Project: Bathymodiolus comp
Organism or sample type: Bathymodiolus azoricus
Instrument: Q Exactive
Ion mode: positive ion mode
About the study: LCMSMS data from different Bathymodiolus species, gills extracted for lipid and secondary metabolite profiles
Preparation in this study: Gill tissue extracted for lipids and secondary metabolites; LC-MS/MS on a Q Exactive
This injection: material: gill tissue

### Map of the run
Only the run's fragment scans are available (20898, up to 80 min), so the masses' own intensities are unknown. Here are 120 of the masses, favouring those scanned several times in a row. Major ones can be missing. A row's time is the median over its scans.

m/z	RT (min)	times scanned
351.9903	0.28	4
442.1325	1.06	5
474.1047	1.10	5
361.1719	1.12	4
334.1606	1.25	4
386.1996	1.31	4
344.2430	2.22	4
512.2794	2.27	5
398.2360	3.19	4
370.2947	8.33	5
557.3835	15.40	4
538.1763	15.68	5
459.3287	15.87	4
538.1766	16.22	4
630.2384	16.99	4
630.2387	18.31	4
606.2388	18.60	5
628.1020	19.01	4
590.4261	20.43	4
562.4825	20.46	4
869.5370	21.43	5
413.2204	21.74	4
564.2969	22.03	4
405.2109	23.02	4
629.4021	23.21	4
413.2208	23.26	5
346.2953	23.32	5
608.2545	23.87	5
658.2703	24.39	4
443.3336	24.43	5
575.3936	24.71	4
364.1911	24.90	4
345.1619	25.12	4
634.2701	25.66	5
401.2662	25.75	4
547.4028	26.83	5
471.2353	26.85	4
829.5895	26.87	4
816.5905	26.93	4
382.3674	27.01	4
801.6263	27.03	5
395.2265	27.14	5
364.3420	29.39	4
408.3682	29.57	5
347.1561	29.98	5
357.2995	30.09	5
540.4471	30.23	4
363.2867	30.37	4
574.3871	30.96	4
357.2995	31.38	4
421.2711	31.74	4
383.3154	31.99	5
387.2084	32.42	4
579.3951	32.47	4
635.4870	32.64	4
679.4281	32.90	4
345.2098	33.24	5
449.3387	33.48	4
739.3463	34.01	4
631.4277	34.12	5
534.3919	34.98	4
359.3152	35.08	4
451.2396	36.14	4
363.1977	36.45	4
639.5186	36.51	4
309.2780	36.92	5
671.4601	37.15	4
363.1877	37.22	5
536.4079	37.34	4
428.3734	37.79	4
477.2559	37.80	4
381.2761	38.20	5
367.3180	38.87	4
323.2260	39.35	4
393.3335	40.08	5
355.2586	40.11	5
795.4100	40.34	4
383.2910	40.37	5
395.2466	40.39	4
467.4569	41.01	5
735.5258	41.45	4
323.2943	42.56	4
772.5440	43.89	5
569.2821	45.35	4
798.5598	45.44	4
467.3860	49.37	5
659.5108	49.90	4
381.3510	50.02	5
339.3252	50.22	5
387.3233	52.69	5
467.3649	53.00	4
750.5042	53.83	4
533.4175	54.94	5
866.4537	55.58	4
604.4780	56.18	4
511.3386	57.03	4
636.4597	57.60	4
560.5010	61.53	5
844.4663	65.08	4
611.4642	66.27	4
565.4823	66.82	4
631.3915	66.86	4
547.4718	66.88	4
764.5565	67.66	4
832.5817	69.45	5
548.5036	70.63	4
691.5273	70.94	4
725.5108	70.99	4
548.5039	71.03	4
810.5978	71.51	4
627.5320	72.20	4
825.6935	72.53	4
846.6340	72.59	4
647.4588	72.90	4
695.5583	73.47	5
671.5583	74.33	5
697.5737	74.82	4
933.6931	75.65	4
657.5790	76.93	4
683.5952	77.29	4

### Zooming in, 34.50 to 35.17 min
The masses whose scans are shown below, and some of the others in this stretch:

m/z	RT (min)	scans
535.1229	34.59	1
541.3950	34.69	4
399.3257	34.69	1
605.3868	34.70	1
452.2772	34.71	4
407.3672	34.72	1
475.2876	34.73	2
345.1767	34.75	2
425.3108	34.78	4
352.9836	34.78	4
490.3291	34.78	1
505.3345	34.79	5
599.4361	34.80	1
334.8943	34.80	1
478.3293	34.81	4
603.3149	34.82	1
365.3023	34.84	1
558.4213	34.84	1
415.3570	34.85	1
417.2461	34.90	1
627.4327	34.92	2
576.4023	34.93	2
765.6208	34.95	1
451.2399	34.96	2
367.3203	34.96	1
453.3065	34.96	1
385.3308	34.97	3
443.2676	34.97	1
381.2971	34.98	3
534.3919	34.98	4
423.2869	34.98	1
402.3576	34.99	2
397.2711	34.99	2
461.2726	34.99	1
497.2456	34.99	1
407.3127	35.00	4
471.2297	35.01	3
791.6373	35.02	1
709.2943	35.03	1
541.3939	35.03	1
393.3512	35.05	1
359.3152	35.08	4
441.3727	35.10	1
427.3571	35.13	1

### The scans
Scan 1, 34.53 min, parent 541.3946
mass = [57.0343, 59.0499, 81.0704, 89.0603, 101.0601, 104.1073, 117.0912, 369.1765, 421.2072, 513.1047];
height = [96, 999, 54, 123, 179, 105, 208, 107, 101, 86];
Tentatively PPG (9), CC(O)COC(C)COC(C)COC(C)COC(C)COC(C)COC(C)COC(C)COC(C)CO (C27H56O10, [M+H]+). Confidence 0.69.
Annotated peaks: 57.0343 = C3H5O+; 59.0499 = C3H7O+; 81.0704 = C6H9+; 89.0603 = C4H9O2+; 101.0601 = C5H9O2+; 117.0912 = C6H13O2+
Structure candidates for C27H56O10 [M+H]+, most likely first: PPG (9), CC(O)COC(C)COC(C)COC(C)COC(C)COC(C)COC(C)COC(C)COC(C)CO 0.69; something else 0.31

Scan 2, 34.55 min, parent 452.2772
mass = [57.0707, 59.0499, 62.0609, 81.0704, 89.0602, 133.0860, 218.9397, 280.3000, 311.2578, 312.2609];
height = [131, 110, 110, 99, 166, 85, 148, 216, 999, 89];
The ion is C21H43NO7P+. Confidence 1.00.
Annotated peaks: 57.0707 = C4H9+; 59.0499 = C3H7O+; 62.0609 = C2H8NO+; 81.0704 = C6H9+; 89.0602 = C4H9O2+; 133.0860 = C6H13O3+; 280.3000 = C19H38N+; 311.2578 = C19H35O3+

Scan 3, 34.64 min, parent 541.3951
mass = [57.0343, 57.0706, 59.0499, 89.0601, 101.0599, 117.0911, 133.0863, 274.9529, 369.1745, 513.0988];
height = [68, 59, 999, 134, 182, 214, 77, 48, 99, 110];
[M+H]+ of C27H56O10. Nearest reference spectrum PPG (9), CC(O)COC(C)COC(C)COC(C)COC(C)COC(C)COC(C)COC(C)COC(C)CO; the fit is partial, so an isomer is as likely.
Annotated peaks: 57.0343 = C3H5O+; 59.0499 = C3H7O+; 117.0911 = C6H13O2+

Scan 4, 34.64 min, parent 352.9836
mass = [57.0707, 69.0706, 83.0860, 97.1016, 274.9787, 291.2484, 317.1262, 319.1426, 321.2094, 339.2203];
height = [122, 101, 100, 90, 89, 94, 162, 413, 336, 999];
Low-mass fragments fit 97.1016 C7H13+, 83.0860 C6H11+, 69.0706 C5H9+, 57.0707 C4H9+. No formula scored well. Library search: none.

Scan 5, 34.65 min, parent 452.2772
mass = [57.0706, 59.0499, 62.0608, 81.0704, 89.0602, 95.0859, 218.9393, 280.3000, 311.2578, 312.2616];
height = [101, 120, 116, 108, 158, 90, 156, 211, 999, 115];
The ion is C21H43NO7P+. Confidence 0.99.
Annotated peaks: 57.0706 = C4H9+; 59.0499 = C3H7O+; 62.0608 = C2H8NO+; 81.0704 = C6H9+; 89.0602 = C4H9O2+; 95.0859 = C7H11+; 280.3000 = C19H38N+; 311.2578 = C19H35O3+

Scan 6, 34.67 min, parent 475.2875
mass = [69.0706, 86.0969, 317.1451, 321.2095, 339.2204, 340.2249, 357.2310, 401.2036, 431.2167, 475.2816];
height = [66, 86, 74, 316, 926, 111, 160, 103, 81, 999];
Low-mass fragments fit 86.0969 C5H12N+, 69.0706 C5H9+. No formula scored well. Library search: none.

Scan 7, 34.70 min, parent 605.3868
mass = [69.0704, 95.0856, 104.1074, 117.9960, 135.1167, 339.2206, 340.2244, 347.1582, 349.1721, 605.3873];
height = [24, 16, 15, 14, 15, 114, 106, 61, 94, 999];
Low-mass fragments fit 135.1167 C10H15+, 104.1074 C5H14NO+, 95.0856 C7H11+, 69.0704 C5H9+. No formula scored well. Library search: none.

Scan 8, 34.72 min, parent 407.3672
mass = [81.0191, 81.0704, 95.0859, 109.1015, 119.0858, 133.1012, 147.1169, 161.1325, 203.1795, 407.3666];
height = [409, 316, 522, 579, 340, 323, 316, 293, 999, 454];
Ranked ion formulas (unconfirmed): C30H47+ 0.83. Assuming C30H47+: peaks explained: 203.1795 C15H23+, 161.1325 C12H17+, 147.1169 C11H15+, 133.1012 C10H13+, 119.0858 C9H11+, 109.1015 C8H13+, 95.0859 C7H11+, 81.0704 C6H9+. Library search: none.

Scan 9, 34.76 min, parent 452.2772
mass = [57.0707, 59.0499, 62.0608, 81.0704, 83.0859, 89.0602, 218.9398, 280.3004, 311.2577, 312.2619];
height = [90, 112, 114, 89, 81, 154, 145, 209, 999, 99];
The ion is C21H43NO7P+. Confidence 1.00.
Annotated peaks: 57.0707 = C4H9+; 59.0499 = C3H7O+; 62.0608 = C2H8NO+; 81.0704 = C6H9+; 83.0859 = C6H11+; 89.0602 = C4H9O2+; 280.3004 = C19H38N+; 311.2577 = C19H35O3+

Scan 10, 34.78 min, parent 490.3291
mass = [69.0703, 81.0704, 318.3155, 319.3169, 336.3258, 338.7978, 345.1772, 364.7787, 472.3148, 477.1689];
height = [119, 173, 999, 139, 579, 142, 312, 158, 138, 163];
Ion formula probably C25H49NO6P+. Confidence 0.71.
Annotated peaks: 69.0703 = C5H9+; 81.0704 = C6H9+; 318.3155 = C22H40N+; 336.3258 = C22H42NO+

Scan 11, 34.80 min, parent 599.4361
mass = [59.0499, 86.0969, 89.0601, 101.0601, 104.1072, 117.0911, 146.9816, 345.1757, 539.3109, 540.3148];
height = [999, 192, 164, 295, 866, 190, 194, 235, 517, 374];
Low-mass fragments fit 117.0911 C6H13O2+, 104.1072 C5H14NO+, 101.0601 C5H9O2+, 89.0601 C4H9O2+, 86.0969 C5H12N+, 59.0499 C3H7O+. Commonly read as 104.1072 (choline), 89.0601 (polyethylene glycol unit), though other structures fit. No formula scored well. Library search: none.

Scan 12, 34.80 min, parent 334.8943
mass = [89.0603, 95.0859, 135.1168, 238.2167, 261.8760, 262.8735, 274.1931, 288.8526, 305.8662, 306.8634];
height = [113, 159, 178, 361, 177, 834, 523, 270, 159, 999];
Losses from the precursor: C2H4 to 306.8634, C2H6O to 288.8526. Low-mass fragments fit 95.0859 C7H11+, 89.0603 C4H9O2+. No formula scored well. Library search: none.

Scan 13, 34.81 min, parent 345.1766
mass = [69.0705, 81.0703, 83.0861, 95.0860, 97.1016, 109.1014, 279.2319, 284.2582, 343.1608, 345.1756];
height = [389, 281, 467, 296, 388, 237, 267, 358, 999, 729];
Ranked ion formulas (unconfirmed): C14H25N4O6+ 0.73. Top candidate: [M+H]+ of C14H24N4O6. Assuming C14H25N4O6+: peaks explained: 109.1014 C8H13+, 97.1016 C7H13+, 95.0860 C7H11+, 83.0861 C6H11+, 81.0703 C6H9+, 69.0705 C5H9+. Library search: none.

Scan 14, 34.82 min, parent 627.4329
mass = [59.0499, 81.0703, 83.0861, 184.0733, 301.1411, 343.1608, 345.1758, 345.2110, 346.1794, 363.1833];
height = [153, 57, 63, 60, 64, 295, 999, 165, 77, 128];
Low-mass fragments fit 83.0861 C6H11+, 81.0703 C6H9+, 59.0499 C3H7O+. No formula scored well. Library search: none.

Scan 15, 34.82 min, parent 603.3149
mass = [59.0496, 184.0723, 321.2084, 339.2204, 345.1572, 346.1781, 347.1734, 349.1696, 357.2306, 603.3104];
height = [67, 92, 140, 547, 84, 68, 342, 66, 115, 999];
Low-mass fragments fit 59.0496 C3H7O+. No formula scored well. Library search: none.

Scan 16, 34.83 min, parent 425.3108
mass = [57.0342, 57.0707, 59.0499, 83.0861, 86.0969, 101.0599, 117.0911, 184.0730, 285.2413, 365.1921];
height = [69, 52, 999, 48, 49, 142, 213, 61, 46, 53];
Level 3: C21H44O8 | [M+H]+ | PPG (7) or isomer | CC(O)COC(C)COC(C)COC(C)COC(C)COC(C)COC(C)CO.
Annotated peaks: 57.0342 = C3H5O+; 59.0499 = C3H7O+; 117.0911 = C6H13O2+

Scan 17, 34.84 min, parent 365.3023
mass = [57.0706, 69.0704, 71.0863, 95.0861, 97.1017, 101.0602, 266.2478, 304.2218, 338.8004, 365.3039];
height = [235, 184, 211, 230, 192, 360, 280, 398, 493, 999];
Ion formula probably C21H42NaO3+.

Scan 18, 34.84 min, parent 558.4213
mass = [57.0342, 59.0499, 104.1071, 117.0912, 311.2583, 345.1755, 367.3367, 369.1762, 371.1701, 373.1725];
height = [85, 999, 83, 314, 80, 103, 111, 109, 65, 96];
Tentatively PPG (9), CC(O)COC(C)COC(C)COC(C)COC(C)COC(C)COC(C)COC(C)COC(C)CO (C27H56O10, [M+NH4]+). Confidence 0.54.
Annotated peaks: 57.0342 = C3H5O+; 59.0499 = C3H7O+; 117.0912 = C6H13O2+; 345.1755 = C13H29O10+
Structure candidates for C27H56O10 [M+NH4]+, most likely first: PPG (9), CC(O)COC(C)COC(C)COC(C)COC(C)COC(C)COC(C)COC(C)COC(C)CO 0.54; something else 0.46

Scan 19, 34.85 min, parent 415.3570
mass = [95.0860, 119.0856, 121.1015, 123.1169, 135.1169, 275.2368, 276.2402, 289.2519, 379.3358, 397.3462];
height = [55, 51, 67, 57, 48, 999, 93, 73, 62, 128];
C28H47O2+; most likely C28H46O2 as [M+H]+. No structure assigned. Confidence 0.87.
Annotated peaks: 95.0860 = C7H11+; 119.0856 = C9H11+; 121.1015 = C9H13+; 123.1169 = C9H15+; 135.1169 = C10H15+; 275.2368 = C19H31O+; 379.3358 = C28H43+ (2 H2O lost); 397.3462 = C28H45O+ (H2O lost)

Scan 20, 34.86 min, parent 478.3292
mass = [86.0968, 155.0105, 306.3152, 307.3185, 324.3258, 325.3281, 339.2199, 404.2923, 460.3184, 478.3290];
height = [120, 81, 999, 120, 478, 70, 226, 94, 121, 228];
A weak lead: LPE O-19:2, C24H48NO6P, [M+H]+. Confidence 0.69.
Annotated peaks: 86.0968 = C5H12N+; 155.0105 = C3H8O5P+; 306.3152 = C21H40N+; 324.3258 = C21H42NO+; 404.2923 = C21H43NO4P+ (C3H6O2 lost); 460.3184 = C24H47NO5P+ (H2O lost); 478.3290 = C24H49NO6P+ (precursor)

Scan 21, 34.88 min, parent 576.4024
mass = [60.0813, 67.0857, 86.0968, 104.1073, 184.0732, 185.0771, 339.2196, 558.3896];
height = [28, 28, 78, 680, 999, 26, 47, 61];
[M+H]+ of LPC 22:2, C30H58NO7P (rule-based lipid annotation).
Annotated peaks: 86.0968 = C5H12N+; 104.1073 = C5H14NO+; 184.0732 = C5H15NO4P+

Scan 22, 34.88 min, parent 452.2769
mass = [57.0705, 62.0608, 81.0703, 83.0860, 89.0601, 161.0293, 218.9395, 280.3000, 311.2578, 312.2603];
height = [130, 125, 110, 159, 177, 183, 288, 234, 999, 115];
The ion is C21H43NO7P+. Confidence 1.00.
Annotated peaks: 57.0705 = C4H9+; 62.0608 = C2H8NO+; 81.0703 = C6H9+; 83.0860 = C6H11+; 89.0601 = C4H9O2+; 280.3000 = C19H38N+; 311.2578 = C19H35O3+

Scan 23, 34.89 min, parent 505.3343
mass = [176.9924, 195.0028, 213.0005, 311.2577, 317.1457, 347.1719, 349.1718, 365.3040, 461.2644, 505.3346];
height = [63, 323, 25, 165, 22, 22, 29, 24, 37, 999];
The ion is C24H50NaO9+. This ion alone may not settle the call.

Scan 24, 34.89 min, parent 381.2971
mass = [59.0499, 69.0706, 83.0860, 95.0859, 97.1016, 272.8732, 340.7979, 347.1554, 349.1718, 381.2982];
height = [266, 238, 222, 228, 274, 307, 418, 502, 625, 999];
C21H42NaO4+; most likely C21H42O4 as [M+Na]+. No structure assigned. Confidence 0.75.
Annotated peaks: 59.0499 = C3H7O+; 69.0706 = C5H9+; 83.0860 = C6H11+; 95.0859 = C7H11+; 97.1016 = C7H13+; 381.2982 = C21H42NaO4+ (precursor)

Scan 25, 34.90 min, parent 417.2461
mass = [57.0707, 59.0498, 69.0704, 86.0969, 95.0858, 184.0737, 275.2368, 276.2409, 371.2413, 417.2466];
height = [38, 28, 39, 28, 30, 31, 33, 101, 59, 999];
Losses from the precursor: CH2O2 to 371.2413. Low-mass fragments fit 95.0858 C7H11+, 86.0969 C5H12N+, 69.0704 C5H9+, 59.0498 C3H7O+, 57.0707 C4H9+. No formula scored well. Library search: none.

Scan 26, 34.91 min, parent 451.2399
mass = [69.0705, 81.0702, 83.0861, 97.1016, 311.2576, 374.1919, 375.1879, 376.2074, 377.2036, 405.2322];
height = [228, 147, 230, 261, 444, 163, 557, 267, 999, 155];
Low-mass fragments fit 97.1016 C7H13+, 83.0861 C6H11+, 81.0702 C6H9+, 69.0705 C5H9+. Ranked ion formulas (unconfirmed): C18H35N4O9+ 0.34. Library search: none.

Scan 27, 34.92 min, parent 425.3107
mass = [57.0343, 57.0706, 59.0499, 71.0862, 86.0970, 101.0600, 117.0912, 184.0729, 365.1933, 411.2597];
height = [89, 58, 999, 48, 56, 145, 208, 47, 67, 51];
Level 3: C21H44O8 | [M+H]+ | PPG (7) or isomer | CC(O)COC(C)COC(C)COC(C)COC(C)COC(C)COC(C)CO.
Annotated peaks: 57.0343 = C3H5O+; 59.0499 = C3H7O+; 117.0912 = C6H13O2+

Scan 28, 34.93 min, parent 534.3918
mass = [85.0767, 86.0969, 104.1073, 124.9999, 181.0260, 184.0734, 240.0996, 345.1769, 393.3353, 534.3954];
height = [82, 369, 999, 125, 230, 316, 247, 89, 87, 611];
A weak lead: LPC O-20:2, C28H56NO6P, [M+H]+. Confidence 0.64.
Annotated peaks: 86.0969 = C5H12N+; 104.1073 = C5H14NO+; 124.9999 = C2H6O4P+; 181.0260 = C5H10O5P+; 184.0734 = C5H15NO4P+; 240.0996 = C8H19NO5P+; 534.3954 = C28H57NO6P+ (precursor)

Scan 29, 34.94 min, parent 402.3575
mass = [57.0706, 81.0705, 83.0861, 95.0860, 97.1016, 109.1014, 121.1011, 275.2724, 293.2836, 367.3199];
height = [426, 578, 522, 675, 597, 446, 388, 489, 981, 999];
The ion is C23H48NO4+. Confidence 1.00.
Annotated peaks: 57.0706 = C4H9+; 81.0705 = C6H9+; 83.0861 = C6H11+; 95.0860 = C7H11+; 97.1016 = C7H13+; 109.1014 = C8H13+; 121.1011 = C9H13+; 293.2836 = C20H37O+

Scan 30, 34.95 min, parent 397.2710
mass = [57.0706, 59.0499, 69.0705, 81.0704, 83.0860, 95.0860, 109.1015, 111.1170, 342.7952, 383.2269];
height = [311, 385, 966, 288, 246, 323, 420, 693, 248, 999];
Low-mass fragments fit 111.1170 C8H15+, 109.1015 C8H13+, 95.0860 C7H11+, 83.0860 C6H11+, 81.0704 C6H9+, 69.0705 C5H9+, 59.0499 C3H7O+, 57.0706 C4H9+. No formula scored well. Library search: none.

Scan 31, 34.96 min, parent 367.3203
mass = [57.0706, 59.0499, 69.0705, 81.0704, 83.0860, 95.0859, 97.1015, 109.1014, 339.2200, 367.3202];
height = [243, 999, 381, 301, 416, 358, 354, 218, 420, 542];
A weak lead: MG 20:1, C23H44O4, [M+H-H2O]+. Confidence 0.54.
Annotated peaks: 57.0706 = C4H9+; 59.0499 = C3H7O+; 69.0705 = C5H9+; 81.0704 = C6H9+; 83.0860 = C6H11+; 95.0859 = C7H11+; 97.1015 = C7H13+; 109.1014 = C8H13+; 367.3202 = C23H43O3+ (precursor)

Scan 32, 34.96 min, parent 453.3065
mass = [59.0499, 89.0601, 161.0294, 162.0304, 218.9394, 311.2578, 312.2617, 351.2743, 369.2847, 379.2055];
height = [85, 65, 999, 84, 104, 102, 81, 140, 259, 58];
Low-mass fragments fit 89.0601 C4H9O2+, 59.0499 C3H7O+. No formula scored well. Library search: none.

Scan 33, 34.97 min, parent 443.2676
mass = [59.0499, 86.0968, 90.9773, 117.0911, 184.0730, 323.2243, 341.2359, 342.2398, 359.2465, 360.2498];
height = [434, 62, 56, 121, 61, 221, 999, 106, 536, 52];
Low-mass fragments fit 117.0911 C6H13O2+, 86.0968 C5H12N+, 59.0499 C3H7O+. No formula scored well. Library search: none.

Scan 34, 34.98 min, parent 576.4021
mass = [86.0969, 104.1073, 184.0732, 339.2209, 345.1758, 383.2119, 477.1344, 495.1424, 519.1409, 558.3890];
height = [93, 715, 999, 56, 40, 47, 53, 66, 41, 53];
Level 3: LPC 22:2 | C30H58NO7P | [M+H]+.
Annotated peaks: 86.0969 = C5H12N+; 104.1073 = C5H14NO+; 184.0732 = C5H15NO4P+

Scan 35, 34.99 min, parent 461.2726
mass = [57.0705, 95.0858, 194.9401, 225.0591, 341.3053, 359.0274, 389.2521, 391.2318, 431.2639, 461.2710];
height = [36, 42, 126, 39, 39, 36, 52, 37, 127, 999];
Losses from the precursor: CH2O to 431.2639. Low-mass fragments fit 95.0858 C7H11+, 57.0705 C4H9+. No formula scored well. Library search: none.

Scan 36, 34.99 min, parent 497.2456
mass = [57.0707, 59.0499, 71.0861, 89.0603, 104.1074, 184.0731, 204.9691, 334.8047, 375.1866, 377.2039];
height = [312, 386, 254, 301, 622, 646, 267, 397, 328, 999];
Low-mass fragments fit 104.1074 C5H14NO+, 89.0603 C4H9O2+, 71.0861 C5H11+, 59.0499 C3H7O+, 57.0707 C4H9+. Commonly read as 104.1074 (choline), 89.0603 (polyethylene glycol unit), though other structures fit. No formula scored well. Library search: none.

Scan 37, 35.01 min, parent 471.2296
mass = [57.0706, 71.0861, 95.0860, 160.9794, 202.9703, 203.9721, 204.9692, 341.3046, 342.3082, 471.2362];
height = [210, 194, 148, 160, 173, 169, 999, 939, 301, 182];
Low-mass fragments fit 95.0860 C7H11+, 71.0861 C5H11+, 57.0706 C4H9+. No formula scored well. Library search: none.

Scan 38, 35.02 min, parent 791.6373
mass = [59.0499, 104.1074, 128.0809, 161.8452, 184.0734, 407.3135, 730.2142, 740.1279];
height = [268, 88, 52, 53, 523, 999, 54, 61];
Elutes with scan 31, and together they fit one molecule, C23H44O4, as [M+H-H2O]+ there and [2M+Na]+ here. Without that clue: Low-mass fragments fit 104.1074 C5H14NO+, 59.0499 C3H7O+. No formula scored well. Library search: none.

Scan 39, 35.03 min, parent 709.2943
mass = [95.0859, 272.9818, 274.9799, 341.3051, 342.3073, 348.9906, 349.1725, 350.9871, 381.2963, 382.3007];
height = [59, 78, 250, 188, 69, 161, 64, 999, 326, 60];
Low-mass fragments fit 95.0859 C7H11+. No formula scored well. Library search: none.

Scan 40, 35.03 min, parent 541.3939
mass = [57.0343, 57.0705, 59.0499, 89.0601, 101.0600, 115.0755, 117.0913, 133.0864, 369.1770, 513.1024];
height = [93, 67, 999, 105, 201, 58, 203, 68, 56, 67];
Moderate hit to PPG (9), CC(O)COC(C)COC(C)COC(C)COC(C)COC(C)COC(C)COC(C)COC(C)CO; C27H56O10 as [M+H]+. The formula is firmer than the structure.
Annotated peaks: 57.0343 = C3H5O+; 59.0499 = C3H7O+; 115.0755 = C6H11O2+; 117.0913 = C6H13O2+

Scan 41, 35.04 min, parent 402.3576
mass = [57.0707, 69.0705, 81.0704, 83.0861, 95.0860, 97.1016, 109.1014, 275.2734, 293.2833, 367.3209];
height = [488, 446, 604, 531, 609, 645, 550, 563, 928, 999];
Elutes with scan 31, and together they fit one molecule, C23H44O4, as [M+H-H2O]+ there and [M+NH4]+ here. That would make the ion C23H48NO4+.
Annotated peaks: 57.0707 = C4H9+; 69.0705 = C5H9+; 81.0704 = C6H9+; 83.0861 = C6H11+; 95.0860 = C7H11+; 97.1016 = C7H13+; 109.1014 = C8H13+; 275.2734 = C20H35+; 367.3209 = C23H43O3+ (H2O + NH3 lost)

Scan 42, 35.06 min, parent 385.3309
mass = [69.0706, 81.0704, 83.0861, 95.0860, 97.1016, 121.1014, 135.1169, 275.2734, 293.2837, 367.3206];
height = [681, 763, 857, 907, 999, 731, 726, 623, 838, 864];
[M+H]+ of MG 20:1, C23H44O4. Confidence 0.93.
Annotated peaks: 69.0706 = C5H9+; 81.0704 = C6H9+; 83.0861 = C6H11+; 95.0860 = C7H11+; 97.1016 = C7H13+; 121.1014 = C9H13+; 135.1169 = C10H15+; 275.2734 = C20H35+; 293.2837 = C20H37O+ (C3H8O3 lost); 367.3206 = C23H43O3+ (H2O lost)

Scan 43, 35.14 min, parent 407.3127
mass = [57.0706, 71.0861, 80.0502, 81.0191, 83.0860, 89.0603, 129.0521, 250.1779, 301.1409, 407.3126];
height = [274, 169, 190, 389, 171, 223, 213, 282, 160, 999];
Low-mass fragments fit 89.0603 C4H9O2+, 83.0860 C6H11+, 80.0502 C5H6N+, 71.0861 C5H11+, 57.0706 C4H9+. Commonly read as 89.0603 (polyethylene glycol unit), though other structures fit. No formula scored well. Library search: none.

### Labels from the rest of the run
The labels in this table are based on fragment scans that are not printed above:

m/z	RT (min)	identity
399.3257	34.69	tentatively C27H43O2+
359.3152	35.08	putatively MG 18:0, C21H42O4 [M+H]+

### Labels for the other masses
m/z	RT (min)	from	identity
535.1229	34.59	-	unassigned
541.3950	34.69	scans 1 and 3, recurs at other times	tentatively PPG (9), C27H56O10 [M+H]+, usually a lab contaminant (perhaps background, or a peak's tail)
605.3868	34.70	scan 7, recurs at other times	unassigned (perhaps background, or a peak's tail)
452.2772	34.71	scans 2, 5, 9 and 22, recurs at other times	C21H43NO7P+ (perhaps background, or a peak's tail)
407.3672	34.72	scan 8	unassigned
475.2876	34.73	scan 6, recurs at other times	unassigned (perhaps background, or a peak's tail)
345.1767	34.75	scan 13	unassigned
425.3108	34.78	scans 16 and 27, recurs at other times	tentatively PPG (7) or an isomer, C21H44O8 [M+H]+, usually a lab contaminant (perhaps background, or a peak's tail)
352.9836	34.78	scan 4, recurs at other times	unassigned (perhaps background, or a peak's tail)
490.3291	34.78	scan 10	tentatively C25H49NO6P+
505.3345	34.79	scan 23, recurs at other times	probably C24H50NaO9+ (perhaps background, or a peak's tail)
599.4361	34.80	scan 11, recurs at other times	unassigned (perhaps background, or a peak's tail)
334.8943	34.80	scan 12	unassigned
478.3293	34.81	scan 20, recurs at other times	tentatively LPE O-19:2, C24H48NO6P [M+H]+ (perhaps background, or a peak's tail)
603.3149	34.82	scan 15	unassigned
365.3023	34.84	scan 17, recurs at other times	tentatively C21H42NaO3+ (perhaps background, or a peak's tail)
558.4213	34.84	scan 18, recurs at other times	tentatively PPG (9), C27H56O10 [M+NH4]+, usually a lab contaminant (perhaps background, or a peak's tail)
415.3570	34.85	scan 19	probably C28H46O2 [M+H]+
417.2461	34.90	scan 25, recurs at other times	unassigned (perhaps background, or a peak's tail)
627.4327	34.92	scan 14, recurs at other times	unassigned (perhaps background, or a peak's tail)
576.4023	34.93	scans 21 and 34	LPC 22:2, C30H58NO7P [M+H]+
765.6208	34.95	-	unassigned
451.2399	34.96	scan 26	unassigned
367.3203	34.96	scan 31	tentatively MG 20:1, C23H44O4 [M+H-H2O]+
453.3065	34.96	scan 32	unassigned
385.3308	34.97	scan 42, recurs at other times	MG 20:1, C23H44O4 [M+H]+ (perhaps background, or a peak's tail)
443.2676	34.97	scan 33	unassigned
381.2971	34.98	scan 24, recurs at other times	probably C21H42O4 [M+Na]+ (perhaps background, or a peak's tail)
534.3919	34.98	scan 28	tentatively LPC O-20:2, C28H56NO6P [M+H]+
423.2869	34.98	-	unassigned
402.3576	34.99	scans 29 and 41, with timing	probably [M+NH4]+ of the molecule that gives 367.3203 (tentatively MG 20:1)
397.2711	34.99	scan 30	unassigned
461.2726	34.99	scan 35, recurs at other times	unassigned (perhaps background, or a peak's tail)
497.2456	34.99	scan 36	unassigned
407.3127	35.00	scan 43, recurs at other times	unassigned (perhaps background, or a peak's tail)
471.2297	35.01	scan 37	unassigned
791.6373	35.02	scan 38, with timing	probably [2M+Na]+ of the molecule that gives 367.3203 (tentatively MG 20:1)
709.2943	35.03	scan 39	unassigned
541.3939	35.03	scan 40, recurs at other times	tentatively PPG (9) or an isomer, C27H56O10 [M+H]+, usually a lab contaminant (perhaps background, or a peak's tail)
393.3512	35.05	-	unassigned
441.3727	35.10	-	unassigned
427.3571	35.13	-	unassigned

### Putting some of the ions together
- At 34.96 min, 3 masses probably come from one molecule, tentatively MG 20:1 (C23H44O4): 367.3203 [M+H-H2O]+, 402.3576 [M+NH4]+ and 791.6373 [2M+Na]+.